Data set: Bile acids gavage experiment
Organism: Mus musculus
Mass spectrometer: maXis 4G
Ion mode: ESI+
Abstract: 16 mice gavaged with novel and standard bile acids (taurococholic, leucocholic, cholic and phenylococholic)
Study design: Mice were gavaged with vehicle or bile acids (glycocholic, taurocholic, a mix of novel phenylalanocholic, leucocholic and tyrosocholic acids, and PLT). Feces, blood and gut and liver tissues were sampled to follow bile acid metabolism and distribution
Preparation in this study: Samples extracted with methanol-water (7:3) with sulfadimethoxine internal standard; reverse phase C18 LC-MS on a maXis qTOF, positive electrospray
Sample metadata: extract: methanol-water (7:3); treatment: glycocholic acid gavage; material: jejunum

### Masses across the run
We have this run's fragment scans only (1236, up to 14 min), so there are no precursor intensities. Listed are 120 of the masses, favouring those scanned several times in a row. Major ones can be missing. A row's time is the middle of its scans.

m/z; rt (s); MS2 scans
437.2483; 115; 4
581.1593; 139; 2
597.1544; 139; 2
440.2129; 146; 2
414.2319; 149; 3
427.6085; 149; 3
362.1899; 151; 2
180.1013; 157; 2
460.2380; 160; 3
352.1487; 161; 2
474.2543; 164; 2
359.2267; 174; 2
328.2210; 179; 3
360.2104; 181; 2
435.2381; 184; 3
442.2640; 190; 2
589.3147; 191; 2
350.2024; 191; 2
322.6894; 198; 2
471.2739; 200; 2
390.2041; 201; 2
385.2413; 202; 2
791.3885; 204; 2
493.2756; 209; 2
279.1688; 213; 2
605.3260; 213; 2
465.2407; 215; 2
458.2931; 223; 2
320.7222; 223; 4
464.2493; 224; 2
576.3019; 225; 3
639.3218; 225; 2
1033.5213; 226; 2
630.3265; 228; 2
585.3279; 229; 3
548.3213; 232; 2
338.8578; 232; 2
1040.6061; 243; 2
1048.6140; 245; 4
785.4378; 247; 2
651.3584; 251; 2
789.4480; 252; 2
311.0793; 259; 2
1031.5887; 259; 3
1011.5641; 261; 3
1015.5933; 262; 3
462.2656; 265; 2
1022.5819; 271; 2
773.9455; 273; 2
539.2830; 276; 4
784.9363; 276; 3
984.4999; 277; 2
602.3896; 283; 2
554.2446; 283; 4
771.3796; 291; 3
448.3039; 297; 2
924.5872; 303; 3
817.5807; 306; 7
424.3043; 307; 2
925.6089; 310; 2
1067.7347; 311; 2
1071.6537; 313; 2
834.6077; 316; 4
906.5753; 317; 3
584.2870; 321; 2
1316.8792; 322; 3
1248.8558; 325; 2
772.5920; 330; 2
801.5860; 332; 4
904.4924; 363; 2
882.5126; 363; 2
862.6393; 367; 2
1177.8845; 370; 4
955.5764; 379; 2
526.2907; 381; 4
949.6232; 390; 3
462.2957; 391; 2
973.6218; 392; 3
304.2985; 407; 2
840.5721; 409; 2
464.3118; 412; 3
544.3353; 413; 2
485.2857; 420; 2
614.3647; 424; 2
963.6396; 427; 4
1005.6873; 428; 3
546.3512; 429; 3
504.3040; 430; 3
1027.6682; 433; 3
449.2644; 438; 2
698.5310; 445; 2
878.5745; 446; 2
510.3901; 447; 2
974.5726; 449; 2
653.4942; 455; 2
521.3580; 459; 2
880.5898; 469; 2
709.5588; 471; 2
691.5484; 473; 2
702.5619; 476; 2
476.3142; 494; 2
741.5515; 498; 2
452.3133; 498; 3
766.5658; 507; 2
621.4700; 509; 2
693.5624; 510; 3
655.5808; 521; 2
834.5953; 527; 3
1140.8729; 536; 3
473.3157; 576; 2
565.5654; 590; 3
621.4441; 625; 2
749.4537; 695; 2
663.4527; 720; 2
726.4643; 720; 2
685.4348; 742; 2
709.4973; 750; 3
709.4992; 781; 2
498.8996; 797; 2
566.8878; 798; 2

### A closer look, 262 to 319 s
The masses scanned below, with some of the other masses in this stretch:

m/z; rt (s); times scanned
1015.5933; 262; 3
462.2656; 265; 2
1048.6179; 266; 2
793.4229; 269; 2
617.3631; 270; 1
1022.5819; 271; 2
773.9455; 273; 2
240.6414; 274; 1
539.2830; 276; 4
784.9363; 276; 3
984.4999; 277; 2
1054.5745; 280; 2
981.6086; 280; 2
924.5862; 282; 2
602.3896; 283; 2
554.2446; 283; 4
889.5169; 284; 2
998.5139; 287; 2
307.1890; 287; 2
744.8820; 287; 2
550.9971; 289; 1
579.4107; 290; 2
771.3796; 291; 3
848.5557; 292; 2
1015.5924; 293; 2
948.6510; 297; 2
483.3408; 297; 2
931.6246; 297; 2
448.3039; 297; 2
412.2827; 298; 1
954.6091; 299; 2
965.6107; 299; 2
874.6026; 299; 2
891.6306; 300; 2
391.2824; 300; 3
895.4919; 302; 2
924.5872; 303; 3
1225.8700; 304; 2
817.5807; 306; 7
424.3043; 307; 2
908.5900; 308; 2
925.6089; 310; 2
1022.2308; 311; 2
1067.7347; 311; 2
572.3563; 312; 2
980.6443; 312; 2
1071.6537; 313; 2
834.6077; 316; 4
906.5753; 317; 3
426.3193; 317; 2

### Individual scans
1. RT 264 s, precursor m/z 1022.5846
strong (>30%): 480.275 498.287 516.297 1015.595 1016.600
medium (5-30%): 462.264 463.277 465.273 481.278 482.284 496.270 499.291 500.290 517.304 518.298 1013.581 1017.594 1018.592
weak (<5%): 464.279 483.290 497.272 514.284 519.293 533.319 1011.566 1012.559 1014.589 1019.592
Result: Ion formula probably C52H90N2NaO12S2+. The selected precursor is its M+1 isotope peak. Confidence 0.76.

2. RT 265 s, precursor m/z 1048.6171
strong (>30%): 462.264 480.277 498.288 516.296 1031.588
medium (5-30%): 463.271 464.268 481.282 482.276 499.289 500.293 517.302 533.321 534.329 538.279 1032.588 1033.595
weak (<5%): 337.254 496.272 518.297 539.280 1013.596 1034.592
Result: Ion formula probably C52H94N3O14S2+. Another ion of the same compound would help confirm this. Confidence 0.89.
Fragment ions:
  1031.588 C52H91N2O14S2+ (loss of NH3)

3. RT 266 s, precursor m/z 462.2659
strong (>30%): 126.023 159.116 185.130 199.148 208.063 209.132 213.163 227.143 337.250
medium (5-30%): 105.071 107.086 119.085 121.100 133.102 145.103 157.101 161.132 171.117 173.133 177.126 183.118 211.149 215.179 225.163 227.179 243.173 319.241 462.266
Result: Ion formula probably C26H40NO4S+. Confidence 0.64.
Fragment ions:
  105.071 C8H9+
  107.086 C8H11+
  119.085 C9H11+
  133.102 C10H13+
  157.101 C12H13+
  159.116 C12H15+
  161.132 C12H17+
  171.117 C13H15+
  173.133 C13H17+
  183.118 C14H15+
  199.148 C15H19+
  208.063 C7H14NO4S+
  209.132 C16H17+
  211.149 C16H19+
  213.163 C16H21+
  215.179 C16H23+
  225.163 C17H21+
  227.143 C16H19O+
  227.179 C17H23+
  319.241 C24H31+
  462.266 precursor

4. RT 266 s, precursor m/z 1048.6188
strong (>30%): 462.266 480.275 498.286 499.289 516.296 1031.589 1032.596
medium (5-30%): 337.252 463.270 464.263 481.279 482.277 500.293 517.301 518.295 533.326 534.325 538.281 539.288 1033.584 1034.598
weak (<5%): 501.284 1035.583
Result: Ion formula probably C52H94N3O14S2+. Another ion of the same compound would help confirm this. Confidence 0.82.
Fragment ions:
  1031.589 C52H91N2O14S2+ (loss of NH3)
  1032.596 C52H92N2O14S2+•

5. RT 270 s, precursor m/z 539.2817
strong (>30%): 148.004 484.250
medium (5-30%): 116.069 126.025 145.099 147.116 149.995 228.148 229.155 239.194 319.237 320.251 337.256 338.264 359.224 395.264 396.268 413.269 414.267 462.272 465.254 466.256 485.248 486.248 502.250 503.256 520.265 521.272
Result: Likely Taurocholic acid, CC(CCC(=O)NCCS(=O)(=O)O)C1CCC2C3C(O)CC4CC(O)CCC4(C)C3CC(O)C12C or a close isomer (C26H45NO7S, [M+Na]+). Confidence 0.81. Class: Steroids and steroid derivatives. The selected precursor is its M+1 isotope peak.

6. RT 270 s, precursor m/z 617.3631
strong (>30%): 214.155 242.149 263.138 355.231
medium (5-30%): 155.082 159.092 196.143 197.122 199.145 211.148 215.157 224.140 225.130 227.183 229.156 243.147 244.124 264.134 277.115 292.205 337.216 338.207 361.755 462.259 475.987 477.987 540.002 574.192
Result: Ion C31H49N6O7+, likely [M+H]+ of C31H48N6O7; structure open. Confidence 0.91. Class: Polypeptides. This scan alone may not settle the call.
Fragment ions:
  155.082 C7H11N2O2+
  159.092 C10H11N2+
  196.143 C8H16N6+•
  199.145 C10H19N2O2+
  211.148 C16H19+
  214.155 C10H20N3O2+
  224.140 C11H18N3O2+
  229.156 C11H21N2O3+
  242.149 C11H20N3O3+
  244.124 C5H18N5O6+
  263.138 C14H19N2O3+
  264.134 C13H18N3O3+
  277.115 C9H17N4O6+
  292.205 C21H26N+
  337.216 C23H29O2+
  338.207 C17H28N3O4+
  355.231 C12H31N6O6+
  462.259 C24H36N3O6+

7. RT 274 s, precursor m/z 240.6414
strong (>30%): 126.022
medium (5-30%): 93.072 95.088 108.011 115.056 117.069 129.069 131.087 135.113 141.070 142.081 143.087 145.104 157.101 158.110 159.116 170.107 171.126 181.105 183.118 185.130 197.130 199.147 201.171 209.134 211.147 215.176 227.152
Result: No annotation.

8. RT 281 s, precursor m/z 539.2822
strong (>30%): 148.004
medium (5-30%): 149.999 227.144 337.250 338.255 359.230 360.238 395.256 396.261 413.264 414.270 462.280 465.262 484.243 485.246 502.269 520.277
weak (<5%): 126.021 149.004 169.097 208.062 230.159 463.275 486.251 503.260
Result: Likely Taurocholic acid, CC(CCC(=O)NCCS(=O)(=O)O)C1CCC2C3C(O)CC4CC(O)CCC4(C)C3CC(O)C12C or a close isomer (C26H45NO7S, [M+Na]+). Confidence 0.79. Class: Steroids and steroid derivatives. The selected precursor is its M+1 isotope peak.

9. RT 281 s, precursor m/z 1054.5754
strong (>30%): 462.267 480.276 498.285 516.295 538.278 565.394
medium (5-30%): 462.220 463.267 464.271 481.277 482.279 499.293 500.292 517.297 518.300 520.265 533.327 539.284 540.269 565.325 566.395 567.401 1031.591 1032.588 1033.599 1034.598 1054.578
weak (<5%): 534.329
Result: The ion is C52H90N2NaO14S2+. The selected precursor is its M+1 isotope peak.

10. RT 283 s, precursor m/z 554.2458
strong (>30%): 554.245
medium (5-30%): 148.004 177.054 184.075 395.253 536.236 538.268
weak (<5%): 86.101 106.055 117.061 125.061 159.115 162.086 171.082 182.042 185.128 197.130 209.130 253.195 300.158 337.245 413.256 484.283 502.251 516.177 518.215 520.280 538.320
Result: Ranked ion formulas (unconfirmed): C27H37N3NaO8+ 0.27. Precursor loses H2O to 536.236.

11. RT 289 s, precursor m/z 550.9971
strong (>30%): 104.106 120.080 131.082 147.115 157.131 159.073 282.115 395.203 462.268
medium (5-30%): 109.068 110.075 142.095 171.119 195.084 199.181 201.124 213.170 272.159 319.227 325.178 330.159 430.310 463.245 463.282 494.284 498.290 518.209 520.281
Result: No annotation.

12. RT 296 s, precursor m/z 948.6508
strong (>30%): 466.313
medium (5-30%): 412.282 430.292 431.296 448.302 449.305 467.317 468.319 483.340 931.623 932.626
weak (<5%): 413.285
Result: Likely glycocholic acid, CC(CCC(=O)NCC(=O)O)C1CCC2C3C(O)CC4CC(O)CCC4(C)C3CC(O)C12C (C26H43NO6, [2M+NH4]+). Another ion of the same compound would help confirm this. Confidence 0.71.
Fragment ions:
  412.282 C21H38N3O5+
  430.292 C21H40N3O6+
  931.623 C52H87N2O12+ (loss of NH3)
  932.626 C51H86N3O12+ (loss of CH4)

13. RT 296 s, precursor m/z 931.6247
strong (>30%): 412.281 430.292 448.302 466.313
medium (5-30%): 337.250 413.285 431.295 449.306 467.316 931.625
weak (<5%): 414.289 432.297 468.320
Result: Comes out with scan 12, and together they fit one molecule, C26H43NO6, as [2M+NH4]+ there and [2M+H]+ here. So this ion is probably C52H87N2O12+.
Fragment ions:
  337.250 C19H33N2O3+
  412.281 C23H40O6+•
  448.302 C33H38N+
  466.313 C33H40NO+
  931.625 precursor

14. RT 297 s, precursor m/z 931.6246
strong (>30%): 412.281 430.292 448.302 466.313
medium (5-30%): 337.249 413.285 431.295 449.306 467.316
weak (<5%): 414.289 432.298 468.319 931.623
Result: Comes out with scan 12, and together they fit one molecule, C26H43NO6, as [2M+NH4]+ there and [2M+H]+ here. That would make the ion C52H87N2O12+.
Fragment ions:
  337.249 C19H33N2O3+
  412.281 C23H40O6+•
  448.302 C33H38N+
  931.623 precursor

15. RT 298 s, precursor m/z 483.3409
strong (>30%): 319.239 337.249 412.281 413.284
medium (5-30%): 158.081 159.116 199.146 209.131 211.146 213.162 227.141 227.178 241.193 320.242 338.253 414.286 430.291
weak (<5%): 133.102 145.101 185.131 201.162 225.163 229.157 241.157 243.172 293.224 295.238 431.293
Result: Neutral formula C26H43NO6 ([M+NH4]+); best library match glycocholic acid, SMILES C1C2C(C(O)CC3CC(O)CCC32C)C2CCC(C(C)CCC(=O)NCC(=O)O)C2(C)C1O.
Fragment ions:
  133.102 C10H13+
  145.101 C11H13+
  158.081 C7H12NO3+ (piece *C(C)CCC(=O)NCC(=O)O)
  159.116 C12H15+
  225.163 C17H21+
  293.224 C17H29N2O2+
  295.238 C17H31N2O2+
  319.239 C19H31N2O2+
  337.249 C19H33N2O3+
  412.281 C23H40O6+•

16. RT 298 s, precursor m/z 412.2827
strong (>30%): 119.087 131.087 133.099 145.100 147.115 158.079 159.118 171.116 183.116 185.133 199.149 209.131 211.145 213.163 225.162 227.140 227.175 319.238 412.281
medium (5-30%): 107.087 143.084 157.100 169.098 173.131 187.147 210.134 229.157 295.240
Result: The ion is C26H38NO3+. Possibly formed in the source.

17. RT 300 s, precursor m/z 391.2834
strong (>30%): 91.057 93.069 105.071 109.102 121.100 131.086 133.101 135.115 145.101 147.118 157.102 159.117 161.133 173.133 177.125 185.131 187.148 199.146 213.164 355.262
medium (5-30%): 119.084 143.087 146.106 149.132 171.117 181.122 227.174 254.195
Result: The ion is C24H39O4+. Confidence 1.00. Class: Steroids and steroid derivatives.
Fragment ions:
  93.069 C7H9+
  109.102 C8H13+
  131.086 C10H11+
  133.101 C10H13+
  145.101 C11H13+
  147.118 C11H15+
  149.132 C11H17+
  157.102 C12H13+
  159.117 C12H15+
  161.133 C12H17+
  171.117 C13H15+
  173.133 C13H17+
  181.122 C11H17O2+
  187.148 C14H19+
  213.164 C16H21+
  355.262 C24H35O2+ (loss of 2 H2O)

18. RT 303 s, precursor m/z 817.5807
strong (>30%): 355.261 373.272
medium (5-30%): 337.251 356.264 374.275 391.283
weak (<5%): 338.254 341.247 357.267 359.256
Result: The ion is C48H81O10+. Confidence 1.00. Class: Steroids and steroid derivatives.
Fragment ions:
  337.251 C24H33O+
  341.247 C23H33O2+
  355.261 C24H35O2+
  359.256 C23H35O3+
  373.272 C24H37O3+
  391.283 C24H39O4+

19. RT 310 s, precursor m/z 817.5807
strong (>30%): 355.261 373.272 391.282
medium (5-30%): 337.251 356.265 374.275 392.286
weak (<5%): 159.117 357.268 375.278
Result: The ion is C48H81O10+. Confidence 1.00. Class: Steroids and steroid derivatives.
Fragment ions:
  337.251 C24H33O+
  355.261 C24H35O2+
  373.272 C24H37O3+

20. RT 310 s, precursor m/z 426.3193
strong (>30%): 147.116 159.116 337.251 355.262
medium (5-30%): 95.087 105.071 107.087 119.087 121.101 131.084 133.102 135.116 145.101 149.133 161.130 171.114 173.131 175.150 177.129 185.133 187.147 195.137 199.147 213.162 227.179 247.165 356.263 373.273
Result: The ion is C24H44NO5+. Confidence 1.00. Class: Steroids and steroid derivatives.
Fragment ions:
  121.101 C9H13+
  133.102 C10H13+
  135.116 C10H15+
  145.101 C11H13+
  147.116 C11H15+
  149.133 C11H17+
  159.116 C12H15+
  185.133 C14H17+
  195.137 C12H19O2+
  227.179 C17H23+
  355.262 C24H35O2+
  373.273 C24H37O3+ (loss of 2 H2O + NH3)

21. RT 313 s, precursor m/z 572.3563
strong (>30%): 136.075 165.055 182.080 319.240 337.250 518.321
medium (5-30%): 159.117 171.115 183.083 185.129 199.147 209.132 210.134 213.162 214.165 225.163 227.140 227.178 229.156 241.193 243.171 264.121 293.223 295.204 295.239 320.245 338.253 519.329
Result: Tyr-CA, C33H49NO7, [M+H]+, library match (level 2). SMILES CC(CCC(=O)NC(Cc1ccc(O)cc1)C(=O)O)C1CCC2C3C(O)CC4CC(O)CCC4(C)C3CC(O)C12C.
Fragment ions:
  136.075 C8H10NO+ tyrosine immonium
  159.117 C12H15+
  165.055 C9H9O3+ (piece *C(Cc1ccc(O)cc1)C(=O)O)
  182.080 C9H12NO3+ (piece *NC(Cc1ccc(O)cc1)C(=O)O)
  209.132 C16H17+
  225.163 C17H21+
  295.204 C21H27O+

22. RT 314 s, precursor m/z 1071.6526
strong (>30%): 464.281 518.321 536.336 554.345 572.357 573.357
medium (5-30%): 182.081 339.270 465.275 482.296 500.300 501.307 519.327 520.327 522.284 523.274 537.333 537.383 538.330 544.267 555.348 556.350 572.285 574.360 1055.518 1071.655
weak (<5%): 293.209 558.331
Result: Ion formula probably C52H101N2O16P2+. Another ion of the same compound would help confirm this. Much of the strong signal is not assigned to this ion.

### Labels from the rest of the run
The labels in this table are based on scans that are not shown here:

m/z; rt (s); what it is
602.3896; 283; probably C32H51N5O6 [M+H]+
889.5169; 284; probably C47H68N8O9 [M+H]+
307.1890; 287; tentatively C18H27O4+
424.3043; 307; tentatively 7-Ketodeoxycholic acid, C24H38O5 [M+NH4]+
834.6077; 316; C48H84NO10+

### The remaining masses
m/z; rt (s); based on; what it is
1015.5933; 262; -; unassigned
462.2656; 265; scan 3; tentatively C26H40NO4S+
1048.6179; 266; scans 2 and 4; tentatively C52H94N3O14S2+
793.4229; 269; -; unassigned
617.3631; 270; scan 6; probably C31H48N6O7 [M+H]+
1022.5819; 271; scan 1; perhaps an isotope peak of C52H90N2NaO12S2+
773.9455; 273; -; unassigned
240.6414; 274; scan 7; unassigned
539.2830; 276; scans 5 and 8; perhaps an isotope peak of C26H45NNaO7S+
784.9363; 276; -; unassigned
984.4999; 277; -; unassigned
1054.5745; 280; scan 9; perhaps an isotope peak of C52H90N2NaO14S2+
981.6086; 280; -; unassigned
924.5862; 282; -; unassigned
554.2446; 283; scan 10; unassigned
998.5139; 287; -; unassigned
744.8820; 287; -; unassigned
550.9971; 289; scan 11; unassigned
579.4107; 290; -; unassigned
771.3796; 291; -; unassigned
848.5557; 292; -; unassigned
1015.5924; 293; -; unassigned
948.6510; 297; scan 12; likely glycocholic acid, C26H43NO6 [2M+NH4]+
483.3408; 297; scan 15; putatively glycocholic acid, C26H43NO6 [M+NH4]+
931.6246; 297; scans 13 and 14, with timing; probably [2M+H]+ of the molecule that gives 483.3408 (putatively glycocholic acid)
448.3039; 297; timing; probably [M+H-H2O]+ of the molecule that gives 483.3408 (putatively glycocholic acid)
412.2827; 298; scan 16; probably C26H38NO3+
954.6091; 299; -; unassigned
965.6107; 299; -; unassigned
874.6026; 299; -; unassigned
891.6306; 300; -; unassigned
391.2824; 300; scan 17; C24H39O4+
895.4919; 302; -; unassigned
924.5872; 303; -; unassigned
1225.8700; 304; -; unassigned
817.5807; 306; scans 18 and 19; C48H81O10+
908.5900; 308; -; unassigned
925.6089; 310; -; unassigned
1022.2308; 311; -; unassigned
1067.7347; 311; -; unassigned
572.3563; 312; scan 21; putatively Tyr-CA, C33H49NO7 [M+H]+
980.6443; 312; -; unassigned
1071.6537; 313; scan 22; tentatively C52H101N2O16P2+ (the spectrum may be mixed)
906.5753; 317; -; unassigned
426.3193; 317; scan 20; C24H44NO5+

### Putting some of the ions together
- At 297 s, 3 masses probably come from one molecule, putatively glycocholic acid (C26H43NO6): 483.3408 [M+NH4]+, 448.3039 [M+H-H2O]+ and 931.6246 [2M+H]+.